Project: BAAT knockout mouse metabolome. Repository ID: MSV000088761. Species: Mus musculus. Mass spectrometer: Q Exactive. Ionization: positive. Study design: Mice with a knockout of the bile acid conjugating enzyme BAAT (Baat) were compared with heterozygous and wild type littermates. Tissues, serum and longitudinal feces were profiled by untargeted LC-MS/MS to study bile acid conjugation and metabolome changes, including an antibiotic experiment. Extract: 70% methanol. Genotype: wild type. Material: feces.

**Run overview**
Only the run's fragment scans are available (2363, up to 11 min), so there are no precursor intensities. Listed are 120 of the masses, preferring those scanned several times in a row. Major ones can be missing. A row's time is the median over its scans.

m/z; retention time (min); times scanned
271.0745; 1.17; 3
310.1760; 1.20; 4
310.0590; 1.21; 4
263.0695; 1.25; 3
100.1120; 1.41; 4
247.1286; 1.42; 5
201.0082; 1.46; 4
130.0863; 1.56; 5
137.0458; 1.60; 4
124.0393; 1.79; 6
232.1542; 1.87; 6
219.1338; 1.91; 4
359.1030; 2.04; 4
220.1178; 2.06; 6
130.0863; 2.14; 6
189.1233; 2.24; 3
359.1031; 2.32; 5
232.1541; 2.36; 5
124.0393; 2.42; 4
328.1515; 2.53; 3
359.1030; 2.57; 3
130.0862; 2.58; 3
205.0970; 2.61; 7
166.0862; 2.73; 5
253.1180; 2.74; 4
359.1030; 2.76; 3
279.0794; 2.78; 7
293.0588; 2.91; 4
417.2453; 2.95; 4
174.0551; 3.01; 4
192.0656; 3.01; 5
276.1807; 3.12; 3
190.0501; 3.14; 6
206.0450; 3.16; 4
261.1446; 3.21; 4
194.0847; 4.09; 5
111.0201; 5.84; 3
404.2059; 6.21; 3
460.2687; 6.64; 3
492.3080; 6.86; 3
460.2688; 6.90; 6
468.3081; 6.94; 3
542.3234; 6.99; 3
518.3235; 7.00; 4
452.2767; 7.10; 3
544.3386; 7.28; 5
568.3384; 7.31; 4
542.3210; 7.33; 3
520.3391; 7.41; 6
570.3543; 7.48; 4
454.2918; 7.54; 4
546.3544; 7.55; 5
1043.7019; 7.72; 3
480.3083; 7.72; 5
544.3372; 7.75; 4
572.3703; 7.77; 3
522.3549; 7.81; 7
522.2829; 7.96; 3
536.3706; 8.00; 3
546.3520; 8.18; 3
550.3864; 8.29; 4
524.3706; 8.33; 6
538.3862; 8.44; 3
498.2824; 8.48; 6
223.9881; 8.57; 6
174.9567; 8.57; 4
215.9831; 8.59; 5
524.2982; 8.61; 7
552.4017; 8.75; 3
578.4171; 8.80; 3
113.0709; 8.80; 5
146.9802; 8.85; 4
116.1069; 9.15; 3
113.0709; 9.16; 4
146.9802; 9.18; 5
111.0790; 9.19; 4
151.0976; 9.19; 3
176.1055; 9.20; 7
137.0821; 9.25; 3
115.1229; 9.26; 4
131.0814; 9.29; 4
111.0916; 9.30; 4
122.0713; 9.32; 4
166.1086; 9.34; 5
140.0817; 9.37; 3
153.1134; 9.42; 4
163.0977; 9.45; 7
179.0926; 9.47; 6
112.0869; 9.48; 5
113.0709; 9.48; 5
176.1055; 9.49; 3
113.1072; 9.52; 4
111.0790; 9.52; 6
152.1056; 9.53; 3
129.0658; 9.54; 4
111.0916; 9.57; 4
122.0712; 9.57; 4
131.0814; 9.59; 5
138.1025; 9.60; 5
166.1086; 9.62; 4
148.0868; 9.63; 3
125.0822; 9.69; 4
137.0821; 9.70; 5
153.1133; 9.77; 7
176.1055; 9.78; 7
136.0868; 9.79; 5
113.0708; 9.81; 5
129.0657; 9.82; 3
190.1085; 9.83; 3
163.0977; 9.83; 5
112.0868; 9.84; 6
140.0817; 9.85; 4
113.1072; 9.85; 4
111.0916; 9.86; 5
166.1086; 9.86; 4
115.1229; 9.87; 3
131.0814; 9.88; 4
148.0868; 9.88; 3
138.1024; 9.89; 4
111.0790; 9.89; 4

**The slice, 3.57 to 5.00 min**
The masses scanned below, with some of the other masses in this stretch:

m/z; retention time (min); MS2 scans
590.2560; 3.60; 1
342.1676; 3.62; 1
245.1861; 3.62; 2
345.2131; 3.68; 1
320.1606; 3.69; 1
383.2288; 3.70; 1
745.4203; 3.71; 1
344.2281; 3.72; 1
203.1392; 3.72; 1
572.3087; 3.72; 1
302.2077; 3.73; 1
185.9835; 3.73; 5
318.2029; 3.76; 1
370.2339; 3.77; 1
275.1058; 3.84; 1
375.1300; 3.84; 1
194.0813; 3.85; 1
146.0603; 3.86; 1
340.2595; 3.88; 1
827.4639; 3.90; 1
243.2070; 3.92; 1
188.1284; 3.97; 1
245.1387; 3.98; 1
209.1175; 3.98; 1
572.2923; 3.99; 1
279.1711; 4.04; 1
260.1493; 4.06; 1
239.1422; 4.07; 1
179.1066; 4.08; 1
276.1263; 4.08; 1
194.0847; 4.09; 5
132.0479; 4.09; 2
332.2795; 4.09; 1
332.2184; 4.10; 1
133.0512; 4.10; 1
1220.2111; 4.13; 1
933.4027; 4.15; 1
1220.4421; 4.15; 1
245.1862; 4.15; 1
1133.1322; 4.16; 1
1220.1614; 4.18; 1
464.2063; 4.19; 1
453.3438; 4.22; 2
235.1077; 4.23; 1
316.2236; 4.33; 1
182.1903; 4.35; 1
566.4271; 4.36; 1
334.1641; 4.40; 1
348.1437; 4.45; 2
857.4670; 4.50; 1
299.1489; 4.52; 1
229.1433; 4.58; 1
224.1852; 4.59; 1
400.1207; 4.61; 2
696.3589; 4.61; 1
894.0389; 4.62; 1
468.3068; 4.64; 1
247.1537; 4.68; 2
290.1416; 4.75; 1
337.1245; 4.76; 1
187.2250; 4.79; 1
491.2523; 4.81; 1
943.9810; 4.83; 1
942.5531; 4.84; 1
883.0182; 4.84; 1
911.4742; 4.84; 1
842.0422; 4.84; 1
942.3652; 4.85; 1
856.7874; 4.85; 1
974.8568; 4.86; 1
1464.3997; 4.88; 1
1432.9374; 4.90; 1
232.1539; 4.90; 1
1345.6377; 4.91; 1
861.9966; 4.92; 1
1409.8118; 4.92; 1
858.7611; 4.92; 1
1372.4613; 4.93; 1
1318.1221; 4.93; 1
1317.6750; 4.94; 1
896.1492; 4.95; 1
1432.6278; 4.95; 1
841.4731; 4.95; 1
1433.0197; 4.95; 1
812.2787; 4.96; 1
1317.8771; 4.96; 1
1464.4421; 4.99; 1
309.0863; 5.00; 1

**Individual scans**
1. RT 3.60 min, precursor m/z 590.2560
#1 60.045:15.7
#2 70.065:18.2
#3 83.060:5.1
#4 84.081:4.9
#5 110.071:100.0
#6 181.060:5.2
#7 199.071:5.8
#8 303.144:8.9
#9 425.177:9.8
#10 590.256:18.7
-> Likely formula C26H35N7O9 ([M+H]+, ion C26H36N7O9+). Likely class: Polypeptides.
Peaks:
  60.045 C2H6NO+
  70.065 C4H8N+
  83.060 C4H7N2+
  84.081 C5H10N+
  110.071 C5H8N3+
  181.060 C8H9N2O3+
  199.071 C8H11N2O4+
  425.177 C17H25N6O7+
  590.256 C26H36N7O9+ (precursor)
Structure candidates for C26H35N7O9 [M+H]+, most likely first:
  0.04 CC(NC(=O)C(NC(=O)C(N)CC(=O)O)C(C)O)C(=O)NC(Cc1cnc[nH]1)C(=O)NC(Cc1ccccc1)C(=O)O (in silico)
  0.03 CC(NC(=O)C(CCC(=O)O)NC(=O)C(N)CO)C(=O)NC(Cc1cnc[nH]1)C(=O)NC(Cc1ccccc1)C(=O)O (in silico)
  0.03 CC(NC(=O)C(CO)NC(=O)C(N)CCC(=O)O)C(=O)NC(Cc1cnc[nH]1)C(=O)NC(Cc1ccccc1)C(=O)O (in silico)
  0.90 not listed

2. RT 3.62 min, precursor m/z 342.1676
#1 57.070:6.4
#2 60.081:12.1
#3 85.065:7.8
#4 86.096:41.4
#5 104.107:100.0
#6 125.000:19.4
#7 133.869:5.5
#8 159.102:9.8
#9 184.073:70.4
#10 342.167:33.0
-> Tentatively the lipid LPC 5:0 (C13H28NO7P, [M+H]+).
Peaks:
  57.070 C4H9+
  60.081 C3H10N+
  85.065 C5H9O+
  86.096 C5H12N+
  104.107 C5H14NO+
  125.000 C2H6O4P+
  159.102 C8H15O3+
  184.073 C5H15NO4P+
  342.167 C13H29NO7P+ (precursor)

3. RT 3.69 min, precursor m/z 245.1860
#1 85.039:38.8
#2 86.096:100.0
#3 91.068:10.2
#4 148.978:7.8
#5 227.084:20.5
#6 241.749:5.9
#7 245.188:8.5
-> Best ion formula, uncertain: C12H25N2O3+. Likely class: Carboxylic acids and derivatives.
Peaks:
  85.039 C3H5N2O+
  86.096 C5H12N+
  245.188 C12H25N2O3+ (precursor)
Structure candidates for C12H24N2O3 [M+H]+, most likely first:
  0.07 Leucylleucine, CC(C)CC(N)C(=O)NC(CC(C)C)C(=O)O
  0.04 H-Leu-Ile-OH, CCC(C)C(NC(=O)C(N)CC(C)C)C(=O)O
  0.03 H-Ile-Leu-OH, CCC(C)C(N)C(=O)NC(CC(C)C)C(=O)O
  0.03 CCN(CC)CCC(=O)NC(C(=O)O)C(C)C (in silico)
  0.83 not listed

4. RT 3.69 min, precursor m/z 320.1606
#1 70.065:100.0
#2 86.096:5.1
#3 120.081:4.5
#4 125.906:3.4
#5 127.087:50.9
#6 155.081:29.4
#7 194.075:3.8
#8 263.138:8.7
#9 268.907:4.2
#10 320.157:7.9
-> Likely Gly-Pro-Phe, NCC(=O)N1CCCC1C(=O)NC(Cc1ccccc1)C(=O)O or a close isomer (C16H21N3O4, [M+H]+). Likely class: Polypeptides.
Peaks:
  70.065 C4H8N+
  86.096 C5H12N+
  120.081 C8H10N+
  127.087 C6H11N2O+
  155.081 C7H11N2O2+
  263.138 C14H19N2O3+ (C2H3NO lost)
  320.157 C16H22N3O4+ (precursor)

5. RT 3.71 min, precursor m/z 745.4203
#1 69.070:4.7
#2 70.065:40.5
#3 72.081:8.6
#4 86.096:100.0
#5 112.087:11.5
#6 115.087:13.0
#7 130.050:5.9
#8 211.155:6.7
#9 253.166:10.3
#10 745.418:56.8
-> Best ion formula, uncertain: C31H57N10O11+.
Peaks:
  69.070 C5H9+
  70.065 C4H8N+
  72.081 C4H10N+
  86.096 C5H12N+
  112.087 C5H10N3+
  115.087 C5H11N2O+
  130.050 C5H8NO3+
  211.155 C10H19N4O+
  253.166 C12H21N4O2+
  745.418 C31H57N10O11+ (precursor)

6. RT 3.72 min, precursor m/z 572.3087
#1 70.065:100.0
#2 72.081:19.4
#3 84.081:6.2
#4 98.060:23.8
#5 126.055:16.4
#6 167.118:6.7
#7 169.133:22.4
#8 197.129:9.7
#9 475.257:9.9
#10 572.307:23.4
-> Low-mass fragments fit 169.133 C9H17N2O+, 167.118 C9H15N2O+, 126.055 C6H8NO2+, 98.060 C5H8NO+, 84.081 C5H10N+, 72.081 C4H10N+, 70.065 C4H8N+. Possible markers: 70.065 (proline immonium). Formula candidates: C32H43N3NaO5+ 0.13.

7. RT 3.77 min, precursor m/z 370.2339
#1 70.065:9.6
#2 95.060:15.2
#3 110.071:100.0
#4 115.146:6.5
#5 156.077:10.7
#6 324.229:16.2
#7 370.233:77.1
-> Best ion formula, uncertain: C18H32N3O5+. Likely class: Carboxylic acids and derivatives.
Peaks:
  70.065 C4H8N+
  95.060 C5H7N2+
  110.071 C5H8N3+
  156.077 C6H10N3O2+
  324.229 C17H30N3O3+ (CH2O2 lost)
  370.233 C18H32N3O5+ (precursor)

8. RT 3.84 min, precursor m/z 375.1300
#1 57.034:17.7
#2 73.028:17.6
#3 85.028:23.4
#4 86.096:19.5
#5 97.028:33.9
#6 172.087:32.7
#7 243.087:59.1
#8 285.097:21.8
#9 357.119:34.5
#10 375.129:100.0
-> Likely formula C17H18N4O6 ([M+H]+, ion C17H19N4O6+). Likely class: Pteridines and derivatives.
Peaks:
  57.034 C3H5O+
  73.028 C3H5O2+
  85.028 C4H5O2+
  86.096 C5H12N+
  97.028 C5H5O2+
  172.087 C10H10N3+
  243.087 C12H11N4O2+
  357.119 C17H17N4O5+ (H2O lost)
  375.129 C17H19N4O6+ (precursor)

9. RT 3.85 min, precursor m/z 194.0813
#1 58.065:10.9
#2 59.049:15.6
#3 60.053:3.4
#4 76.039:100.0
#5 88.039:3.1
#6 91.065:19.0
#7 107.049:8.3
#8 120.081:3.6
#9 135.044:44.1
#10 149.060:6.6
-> [M+H]+ of C10H11NO3, probably Phenylacetylglycine, O=C(O)CNC(=O)Cc1ccccc1.
Peaks:
  58.065 C3H8N+
  59.049 C3H7O+
  76.039 C2H6NO2+
  107.049 C7H7O+ (C3H5NO2 lost)
  135.044 C8H7O2+ (C2H5NO lost)
  149.060 C9H9O2+ (CH3NO lost)
Structure candidates for C10H11NO3 [M+H]+, most likely first:
  0.85 Phenylacetylglycine, O=C(O)CNC(=O)Cc1ccccc1
  0.15 not listed

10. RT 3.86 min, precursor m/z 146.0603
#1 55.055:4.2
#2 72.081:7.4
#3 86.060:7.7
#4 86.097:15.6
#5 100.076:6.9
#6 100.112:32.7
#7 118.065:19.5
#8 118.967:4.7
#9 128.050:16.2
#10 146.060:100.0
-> Ion formula C9H8NO+; adduct and structure open.

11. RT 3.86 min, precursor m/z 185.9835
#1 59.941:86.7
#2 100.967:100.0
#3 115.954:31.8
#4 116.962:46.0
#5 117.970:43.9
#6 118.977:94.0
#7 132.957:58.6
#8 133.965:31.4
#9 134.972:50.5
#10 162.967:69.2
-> Likely inorganic or metal-containing ion.

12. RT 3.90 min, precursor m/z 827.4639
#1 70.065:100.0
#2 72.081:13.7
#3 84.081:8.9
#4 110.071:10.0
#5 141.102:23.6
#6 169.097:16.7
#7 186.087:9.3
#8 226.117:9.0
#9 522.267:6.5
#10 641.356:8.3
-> Best ion formula, uncertain: C36H63N10O12+.
Peaks:
  70.065 C4H8N+
  72.081 C4H10N+
  84.081 C5H10N+
  110.071 C5H8N3+
  141.102 C7H13N2O+
  169.097 C8H13N2O2+
  186.087 C7H12N3O3+
  641.356 C23H49N10O11+

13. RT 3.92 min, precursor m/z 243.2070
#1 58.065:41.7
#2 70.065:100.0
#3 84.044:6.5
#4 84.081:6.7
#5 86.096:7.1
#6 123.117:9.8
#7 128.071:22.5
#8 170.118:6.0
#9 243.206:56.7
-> Formula candidates: C13H27N2O2+ 0.56. The first would be C13H26N2O2 as [M+H]+. If C13H27N2O2+: peaks explained: 170.118 C9H16NO2+, 128.071 C6H10NO2+, 123.117 C9H15+, 86.096 C5H12N+, 84.081 C5H10N+, 84.044 C4H6NO+, 70.065 C4H8N+, 58.065 C3H8N+.

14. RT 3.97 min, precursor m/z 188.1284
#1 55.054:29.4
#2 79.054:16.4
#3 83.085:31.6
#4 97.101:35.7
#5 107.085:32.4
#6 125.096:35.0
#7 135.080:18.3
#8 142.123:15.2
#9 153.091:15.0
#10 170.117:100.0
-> Tentatively 9-amino-9-oxononanoic acid, NC(=O)CCCCCCCC(=O)O (C9H17NO3, [M+H]+). Likely class: Fatty Acyls.
Peaks:
  55.054 C4H7+
  79.054 C6H7+
  83.085 C6H11+
  97.101 C7H13+ (C2H5NO3 lost)
  107.085 C8H11+
  125.096 C8H13O+ (CH5NO2 lost)
  135.080 C9H11O+ (2 H2O + NH3 lost)
  142.123 C8H16NO+ (CH2O2 lost)
  153.091 C9H13O2+ (H2O + NH3 lost)
  170.117 C9H16NO2+ (H2O lost)
Structure candidates for C9H17NO3 [M+H]+, most likely first:
  0.51 9-amino-9-oxononanoic acid, NC(=O)CCCCCCCC(=O)O
  0.07 8-amino-7-oxononanoic acid, CC(N)C(=O)CCCCCC(=O)O
  0.05 8-amino-2-methyl-8-oxooctanoic acid, CC(CCCCCC(N)=O)C(=O)O
  0.37 not listed

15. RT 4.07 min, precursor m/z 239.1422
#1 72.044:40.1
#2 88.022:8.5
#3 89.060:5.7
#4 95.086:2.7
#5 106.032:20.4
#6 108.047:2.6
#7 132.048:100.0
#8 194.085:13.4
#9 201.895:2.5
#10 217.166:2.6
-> Precursor loses C2H7N to 194.085. Low-mass fragments fit 89.060 C4H9O2+. Formula candidates: C9H23N2O3S+ 0.19.

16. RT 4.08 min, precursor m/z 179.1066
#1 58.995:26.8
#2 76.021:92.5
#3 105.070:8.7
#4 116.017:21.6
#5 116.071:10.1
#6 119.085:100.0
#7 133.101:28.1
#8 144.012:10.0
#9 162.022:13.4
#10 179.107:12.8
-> Likely formula C11H14O2 ([M+H]+, ion C11H15O2+). Some main peaks are unassigned, so the spectrum may be mixed.

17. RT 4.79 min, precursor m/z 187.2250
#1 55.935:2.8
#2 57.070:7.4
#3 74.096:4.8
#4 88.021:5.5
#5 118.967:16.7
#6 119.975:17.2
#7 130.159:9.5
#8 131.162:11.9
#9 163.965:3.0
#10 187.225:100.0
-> Best ion formula, uncertain: C12H28N+. What was isolated is the M+1 isotope of that ion.

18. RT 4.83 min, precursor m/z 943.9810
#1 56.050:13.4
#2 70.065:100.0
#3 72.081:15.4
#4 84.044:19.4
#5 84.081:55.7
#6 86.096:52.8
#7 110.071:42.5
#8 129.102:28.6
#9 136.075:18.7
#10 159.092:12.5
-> Low-mass fragments fit 159.092 C10H11N2+, 136.075 C8H10NO+, 129.102 C6H13N2O+, 110.071 C5H8N3+, 86.096 C5H12N+, 84.081 C5H10N+, 84.044 C4H6NO+, 72.081 C4H10N+, 70.065 C4H8N+, 56.050 C3H6N+. Possible markers: 136.075 (tyrosine immonium), 110.071 (histidine immonium), 86.096 (leucine or isoleucine immonium).

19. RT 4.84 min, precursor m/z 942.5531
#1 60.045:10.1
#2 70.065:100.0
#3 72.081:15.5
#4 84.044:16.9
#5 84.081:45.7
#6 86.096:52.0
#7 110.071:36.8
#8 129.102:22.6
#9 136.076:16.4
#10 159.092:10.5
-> Low-mass fragments fit 159.092 C10H11N2+, 136.076 C8H10NO+, 129.102 C6H13N2O+, 110.071 C5H8N3+, 86.096 C5H12N+, 84.081 C5H10N+, 84.044 C4H6NO+, 72.081 C4H10N+, 70.065 C4H8N+, 60.045 C2H6NO+. Possible markers: 136.076 (tyrosine immonium), 110.071 (histidine immonium), 86.096 (leucine or isoleucine immonium).

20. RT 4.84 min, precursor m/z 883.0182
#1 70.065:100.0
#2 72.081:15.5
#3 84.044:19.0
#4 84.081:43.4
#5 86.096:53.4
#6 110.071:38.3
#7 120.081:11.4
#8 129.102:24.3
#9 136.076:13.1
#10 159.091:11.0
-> Low-mass fragments fit 159.091 C10H11N2+, 136.076 C8H10NO+, 129.102 C6H13N2O+, 120.081 C8H10N+, 110.071 C5H8N3+, 86.096 C5H12N+, 84.081 C5H10N+, 84.044 C4H6NO+, 72.081 C4H10N+, 70.065 C4H8N+. Possible markers: 110.071 (histidine immonium), 86.096 (leucine or isoleucine immonium), 84.081 (lysine or pipecolate immonium).

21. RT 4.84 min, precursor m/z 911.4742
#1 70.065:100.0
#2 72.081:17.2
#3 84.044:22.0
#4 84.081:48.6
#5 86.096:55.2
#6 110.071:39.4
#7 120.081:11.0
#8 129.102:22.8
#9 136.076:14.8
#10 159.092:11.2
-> Low-mass fragments fit 159.092 C10H11N2+, 136.076 C8H10NO+, 129.102 C6H13N2O+, 120.081 C8H10N+, 110.071 C5H8N3+, 86.096 C5H12N+, 84.081 C5H10N+, 84.044 C4H6NO+, 72.081 C4H10N+, 70.065 C4H8N+. Possible markers: 110.071 (histidine immonium), 86.096 (leucine or isoleucine immonium), 84.081 (lysine or pipecolate immonium).

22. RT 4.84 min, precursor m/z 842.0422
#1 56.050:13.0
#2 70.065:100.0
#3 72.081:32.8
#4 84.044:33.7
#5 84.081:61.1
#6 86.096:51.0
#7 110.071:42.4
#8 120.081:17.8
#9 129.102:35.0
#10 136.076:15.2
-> Low-mass fragments fit 136.076 C8H10NO+, 129.102 C6H13N2O+, 120.081 C8H10N+, 110.071 C5H8N3+, 86.096 C5H12N+, 84.081 C5H10N+, 84.044 C4H6NO+, 72.081 C4H10N+, 70.065 C4H8N+, 56.050 C3H6N+. Possible markers: 136.076 (tyrosine immonium), 120.081 (phenylalanine immonium), 110.071 (histidine immonium).

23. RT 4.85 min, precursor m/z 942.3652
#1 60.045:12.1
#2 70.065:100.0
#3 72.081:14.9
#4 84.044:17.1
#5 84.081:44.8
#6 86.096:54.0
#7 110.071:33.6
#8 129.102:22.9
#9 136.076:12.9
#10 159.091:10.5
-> Low-mass fragments fit 159.091 C10H11N2+, 136.076 C8H10NO+, 129.102 C6H13N2O+, 110.071 C5H8N3+, 86.096 C5H12N+, 84.081 C5H10N+, 84.044 C4H6NO+, 72.081 C4H10N+, 70.065 C4H8N+, 60.045 C2H6NO+. Possible markers: 110.071 (histidine immonium), 86.096 (leucine or isoleucine immonium), 84.081 (lysine or pipecolate immonium).

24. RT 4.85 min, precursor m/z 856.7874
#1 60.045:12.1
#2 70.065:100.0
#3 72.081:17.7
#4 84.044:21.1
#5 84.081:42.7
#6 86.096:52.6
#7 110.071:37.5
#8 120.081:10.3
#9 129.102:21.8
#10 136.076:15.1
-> Low-mass fragments fit 136.076 C8H10NO+, 129.102 C6H13N2O+, 120.081 C8H10N+, 110.071 C5H8N3+, 86.096 C5H12N+, 84.081 C5H10N+, 84.044 C4H6NO+, 72.081 C4H10N+, 70.065 C4H8N+, 60.045 C2H6NO+. Possible markers: 136.076 (tyrosine immonium), 110.071 (histidine immonium), 86.096 (leucine or isoleucine immonium).

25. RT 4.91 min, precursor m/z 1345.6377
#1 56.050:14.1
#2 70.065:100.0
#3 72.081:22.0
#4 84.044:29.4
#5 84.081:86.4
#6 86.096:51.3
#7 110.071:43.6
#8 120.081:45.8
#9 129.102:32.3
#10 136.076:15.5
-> Low-mass fragments fit 136.076 C8H10NO+, 129.102 C6H13N2O+, 120.081 C8H10N+, 110.071 C5H8N3+, 86.096 C5H12N+, 84.081 C5H10N+, 84.044 C4H6NO+, 72.081 C4H10N+, 70.065 C4H8N+, 56.050 C3H6N+. Possible markers: 136.076 (tyrosine immonium), 120.081 (phenylalanine immonium), 110.071 (histidine immonium).

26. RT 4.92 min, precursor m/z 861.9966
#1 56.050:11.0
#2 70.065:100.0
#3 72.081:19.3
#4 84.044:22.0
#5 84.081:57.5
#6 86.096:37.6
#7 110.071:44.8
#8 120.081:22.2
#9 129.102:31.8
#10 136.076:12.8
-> Low-mass fragments fit 136.076 C8H10NO+, 129.102 C6H13N2O+, 120.081 C8H10N+, 110.071 C5H8N3+, 86.096 C5H12N+, 84.081 C5H10N+, 84.044 C4H6NO+, 72.081 C4H10N+, 70.065 C4H8N+, 56.050 C3H6N+. Possible markers: 120.081 (phenylalanine immonium), 110.071 (histidine immonium), 86.096 (leucine or isoleucine immonium).

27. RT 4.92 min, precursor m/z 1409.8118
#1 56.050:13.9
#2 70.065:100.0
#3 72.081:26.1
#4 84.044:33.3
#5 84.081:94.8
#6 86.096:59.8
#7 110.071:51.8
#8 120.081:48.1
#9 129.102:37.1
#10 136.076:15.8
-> Low-mass fragments fit 136.076 C8H10NO+, 129.102 C6H13N2O+, 120.081 C8H10N+, 110.071 C5H8N3+, 86.096 C5H12N+, 84.081 C5H10N+, 84.044 C4H6NO+, 72.081 C4H10N+, 70.065 C4H8N+, 56.050 C3H6N+. Possible markers: 136.076 (tyrosine immonium), 120.081 (phenylalanine immonium), 110.071 (histidine immonium).

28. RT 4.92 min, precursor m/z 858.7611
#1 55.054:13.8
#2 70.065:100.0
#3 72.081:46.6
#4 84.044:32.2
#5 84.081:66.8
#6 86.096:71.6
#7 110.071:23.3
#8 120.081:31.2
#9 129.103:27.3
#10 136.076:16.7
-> Low-mass fragments fit 136.076 C8H10NO+, 129.103 C6H13N2O+, 120.081 C8H10N+, 110.071 C5H8N3+, 86.096 C5H12N+, 84.081 C5H10N+, 84.044 C4H6NO+, 72.081 C4H10N+, 70.065 C4H8N+, 55.054 C4H7+. Possible markers: 136.076 (tyrosine immonium), 120.081 (phenylalanine immonium), 110.071 (histidine immonium).

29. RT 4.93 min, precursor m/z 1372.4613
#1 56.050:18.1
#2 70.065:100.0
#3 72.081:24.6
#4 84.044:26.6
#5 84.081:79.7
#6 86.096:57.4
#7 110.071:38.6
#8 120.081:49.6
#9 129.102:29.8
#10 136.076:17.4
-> Low-mass fragments fit 136.076 C8H10NO+, 129.102 C6H13N2O+, 120.081 C8H10N+, 110.071 C5H8N3+, 86.096 C5H12N+, 84.081 C5H10N+, 84.044 C4H6NO+, 72.081 C4H10N+, 70.065 C4H8N+, 56.050 C3H6N+. Possible markers: 136.076 (tyrosine immonium), 120.081 (phenylalanine immonium), 110.071 (histidine immonium).

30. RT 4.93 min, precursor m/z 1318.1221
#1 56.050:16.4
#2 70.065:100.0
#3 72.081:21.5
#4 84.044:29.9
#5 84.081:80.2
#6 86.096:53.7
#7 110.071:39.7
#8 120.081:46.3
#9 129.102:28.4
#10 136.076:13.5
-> Low-mass fragments fit 136.076 C8H10NO+, 129.102 C6H13N2O+, 120.081 C8H10N+, 110.071 C5H8N3+, 86.096 C5H12N+, 84.081 C5H10N+, 84.044 C4H6NO+, 72.081 C4H10N+, 70.065 C4H8N+, 56.050 C3H6N+. Possible markers: 120.081 (phenylalanine immonium), 110.071 (histidine immonium), 86.096 (leucine or isoleucine immonium).

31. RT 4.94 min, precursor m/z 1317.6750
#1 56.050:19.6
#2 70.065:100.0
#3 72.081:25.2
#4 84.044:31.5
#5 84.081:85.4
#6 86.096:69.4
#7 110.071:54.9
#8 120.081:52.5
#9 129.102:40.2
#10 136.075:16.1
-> Low-mass fragments fit 136.075 C8H10NO+, 129.102 C6H13N2O+, 120.081 C8H10N+, 110.071 C5H8N3+, 86.096 C5H12N+, 84.081 C5H10N+, 84.044 C4H6NO+, 72.081 C4H10N+, 70.065 C4H8N+, 56.050 C3H6N+. Possible markers: 136.075 (tyrosine immonium), 120.081 (phenylalanine immonium), 110.071 (histidine immonium).

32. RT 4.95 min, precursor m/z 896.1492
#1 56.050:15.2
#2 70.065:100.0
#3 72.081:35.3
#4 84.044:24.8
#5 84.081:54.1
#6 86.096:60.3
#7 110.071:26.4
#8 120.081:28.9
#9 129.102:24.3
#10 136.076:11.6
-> Low-mass fragments fit 136.076 C8H10NO+, 129.102 C6H13N2O+, 120.081 C8H10N+, 110.071 C5H8N3+, 86.096 C5H12N+, 84.081 C5H10N+, 84.044 C4H6NO+, 72.081 C4H10N+, 70.065 C4H8N+, 56.050 C3H6N+. Possible markers: 120.081 (phenylalanine immonium), 110.071 (histidine immonium), 86.096 (leucine or isoleucine immonium).

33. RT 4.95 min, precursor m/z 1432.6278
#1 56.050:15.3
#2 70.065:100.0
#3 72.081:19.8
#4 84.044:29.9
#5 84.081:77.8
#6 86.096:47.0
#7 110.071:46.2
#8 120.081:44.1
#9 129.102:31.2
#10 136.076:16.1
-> Low-mass fragments fit 136.076 C8H10NO+, 129.102 C6H13N2O+, 120.081 C8H10N+, 110.071 C5H8N3+, 86.096 C5H12N+, 84.081 C5H10N+, 84.044 C4H6NO+, 72.081 C4H10N+, 70.065 C4H8N+, 56.050 C3H6N+. Possible markers: 136.076 (tyrosine immonium), 120.081 (phenylalanine immonium), 110.071 (histidine immonium).

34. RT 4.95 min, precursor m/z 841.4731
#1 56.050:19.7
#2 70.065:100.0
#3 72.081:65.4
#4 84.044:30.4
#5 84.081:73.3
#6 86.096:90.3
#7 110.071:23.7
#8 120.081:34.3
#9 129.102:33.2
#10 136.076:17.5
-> Low-mass fragments fit 136.076 C8H10NO+, 129.102 C6H13N2O+, 120.081 C8H10N+, 110.071 C5H8N3+, 86.096 C5H12N+, 84.081 C5H10N+, 84.044 C4H6NO+, 72.081 C4H10N+, 70.065 C4H8N+, 56.050 C3H6N+. Possible markers: 136.076 (tyrosine immonium), 120.081 (phenylalanine immonium), 110.071 (histidine immonium).

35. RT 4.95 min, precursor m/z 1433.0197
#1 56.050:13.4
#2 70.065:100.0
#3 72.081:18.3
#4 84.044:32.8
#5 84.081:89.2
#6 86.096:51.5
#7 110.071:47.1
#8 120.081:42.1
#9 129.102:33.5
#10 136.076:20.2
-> Low-mass fragments fit 136.076 C8H10NO+, 129.102 C6H13N2O+, 120.081 C8H10N+, 110.071 C5H8N3+, 86.096 C5H12N+, 84.081 C5H10N+, 84.044 C4H6NO+, 72.081 C4H10N+, 70.065 C4H8N+, 56.050 C3H6N+. Possible markers: 136.076 (tyrosine immonium), 120.081 (phenylalanine immonium), 110.071 (histidine immonium).

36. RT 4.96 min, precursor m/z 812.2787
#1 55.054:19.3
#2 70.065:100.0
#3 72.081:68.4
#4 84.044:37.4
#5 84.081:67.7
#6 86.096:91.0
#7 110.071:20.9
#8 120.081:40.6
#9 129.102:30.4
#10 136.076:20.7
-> Low-mass fragments fit 136.076 C8H10NO+, 129.102 C6H13N2O+, 120.081 C8H10N+, 110.071 C5H8N3+, 86.096 C5H12N+, 84.081 C5H10N+, 84.044 C4H6NO+, 72.081 C4H10N+, 70.065 C4H8N+, 55.054 C4H7+. Possible markers: 136.076 (tyrosine immonium), 120.081 (phenylalanine immonium), 110.071 (histidine immonium).

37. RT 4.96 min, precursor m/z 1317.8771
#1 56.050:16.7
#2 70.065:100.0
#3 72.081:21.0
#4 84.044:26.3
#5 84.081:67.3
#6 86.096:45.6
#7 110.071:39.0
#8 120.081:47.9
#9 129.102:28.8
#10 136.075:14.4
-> Low-mass fragments fit 136.075 C8H10NO+, 129.102 C6H13N2O+, 120.081 C8H10N+, 110.071 C5H8N3+, 86.096 C5H12N+, 84.081 C5H10N+, 84.044 C4H6NO+, 72.081 C4H10N+, 70.065 C4H8N+, 56.050 C3H6N+. Possible markers: 120.081 (phenylalanine immonium), 110.071 (histidine immonium), 86.096 (leucine or isoleucine immonium).

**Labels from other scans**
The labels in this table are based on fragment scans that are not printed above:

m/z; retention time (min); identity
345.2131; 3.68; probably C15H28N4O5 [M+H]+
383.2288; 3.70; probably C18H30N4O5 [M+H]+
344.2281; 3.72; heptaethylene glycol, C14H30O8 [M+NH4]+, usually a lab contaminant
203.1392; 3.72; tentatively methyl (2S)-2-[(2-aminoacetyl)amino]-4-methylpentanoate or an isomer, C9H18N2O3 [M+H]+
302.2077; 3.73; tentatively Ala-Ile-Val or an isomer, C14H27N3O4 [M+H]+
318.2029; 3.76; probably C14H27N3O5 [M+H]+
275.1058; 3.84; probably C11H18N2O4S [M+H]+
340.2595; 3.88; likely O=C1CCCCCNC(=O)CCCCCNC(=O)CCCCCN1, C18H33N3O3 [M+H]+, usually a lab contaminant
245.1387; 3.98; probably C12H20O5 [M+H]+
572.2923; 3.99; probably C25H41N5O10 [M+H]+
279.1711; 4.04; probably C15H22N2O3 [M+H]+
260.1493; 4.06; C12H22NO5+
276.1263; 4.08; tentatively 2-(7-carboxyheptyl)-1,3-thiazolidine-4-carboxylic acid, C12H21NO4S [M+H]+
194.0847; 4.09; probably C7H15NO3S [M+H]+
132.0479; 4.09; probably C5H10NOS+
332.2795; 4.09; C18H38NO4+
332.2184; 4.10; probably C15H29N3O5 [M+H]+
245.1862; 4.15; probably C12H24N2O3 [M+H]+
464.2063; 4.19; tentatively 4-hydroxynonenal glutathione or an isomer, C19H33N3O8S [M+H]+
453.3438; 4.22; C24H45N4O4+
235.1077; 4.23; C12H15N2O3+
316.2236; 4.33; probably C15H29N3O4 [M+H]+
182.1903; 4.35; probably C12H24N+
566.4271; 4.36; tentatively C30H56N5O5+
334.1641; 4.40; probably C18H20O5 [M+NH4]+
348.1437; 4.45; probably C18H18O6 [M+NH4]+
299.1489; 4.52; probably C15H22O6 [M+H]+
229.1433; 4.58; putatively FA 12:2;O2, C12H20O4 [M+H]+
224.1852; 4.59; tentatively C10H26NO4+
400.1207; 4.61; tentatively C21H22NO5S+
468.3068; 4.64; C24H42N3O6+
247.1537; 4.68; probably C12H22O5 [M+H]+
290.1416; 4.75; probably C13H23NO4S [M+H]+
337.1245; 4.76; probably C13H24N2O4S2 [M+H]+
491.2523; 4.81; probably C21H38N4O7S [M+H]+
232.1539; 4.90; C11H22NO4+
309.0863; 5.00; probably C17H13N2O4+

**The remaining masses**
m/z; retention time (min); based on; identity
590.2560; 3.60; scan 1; probably C26H35N7O9 [M+H]+
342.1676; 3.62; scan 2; tentatively LPC 5:0, C13H28NO7P [M+H]+, often an added standard
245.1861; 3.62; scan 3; tentatively C12H25N2O3+
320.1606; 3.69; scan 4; likely Gly-Pro-Phe or an isomer, C16H21N3O4 [M+H]+
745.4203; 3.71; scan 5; tentatively C31H57N10O11+
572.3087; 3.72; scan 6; no label
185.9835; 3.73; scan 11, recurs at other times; probably an inorganic or metal-containing ion (perhaps background, or a peak's tail)
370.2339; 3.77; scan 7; tentatively C18H32N3O5+
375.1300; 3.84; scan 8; probably C17H18N4O6 [M+H]+
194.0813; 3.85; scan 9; likely Phenylacetylglycine, C10H11NO3 [M+H]+
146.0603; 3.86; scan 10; probably C9H8NO+
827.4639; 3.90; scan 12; tentatively C36H63N10O12+
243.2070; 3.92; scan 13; no label
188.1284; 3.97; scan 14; tentatively 9-amino-9-oxononanoic acid, C9H17NO3 [M+H]+
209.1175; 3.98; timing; probably [M+H-2H2O]+ of the molecule that gives 245.1387 (C12H20O5)
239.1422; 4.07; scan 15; no label
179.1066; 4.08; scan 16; probably C11H14O2 [M+H]+ (the spectrum may be mixed)
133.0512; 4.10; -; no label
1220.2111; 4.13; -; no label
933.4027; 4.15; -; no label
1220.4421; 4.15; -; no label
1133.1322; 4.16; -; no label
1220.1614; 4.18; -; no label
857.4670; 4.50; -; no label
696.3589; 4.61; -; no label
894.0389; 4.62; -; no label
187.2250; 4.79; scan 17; perhaps an isotope peak of C12H28N+
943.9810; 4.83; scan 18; no label
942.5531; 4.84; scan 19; no label
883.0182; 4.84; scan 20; no label
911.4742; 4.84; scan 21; no label
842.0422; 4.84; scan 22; no label
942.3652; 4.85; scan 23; no label
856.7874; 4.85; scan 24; no label
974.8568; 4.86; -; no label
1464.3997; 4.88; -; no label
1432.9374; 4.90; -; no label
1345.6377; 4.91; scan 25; no label
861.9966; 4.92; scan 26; no label
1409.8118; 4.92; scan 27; no label
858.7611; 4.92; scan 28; no label
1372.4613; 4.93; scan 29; no label
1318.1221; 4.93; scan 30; no label
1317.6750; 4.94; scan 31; no label
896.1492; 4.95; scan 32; no label
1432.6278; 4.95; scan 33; no label
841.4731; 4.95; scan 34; no label
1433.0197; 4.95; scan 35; no label
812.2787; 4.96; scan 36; no label
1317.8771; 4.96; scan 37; no label
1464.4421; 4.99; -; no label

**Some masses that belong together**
- At 3.98 min, 2 masses probably come from one molecule, C12H20O5: 245.1387 [M+H]+ and 209.1175 [M+H-2H2O]+.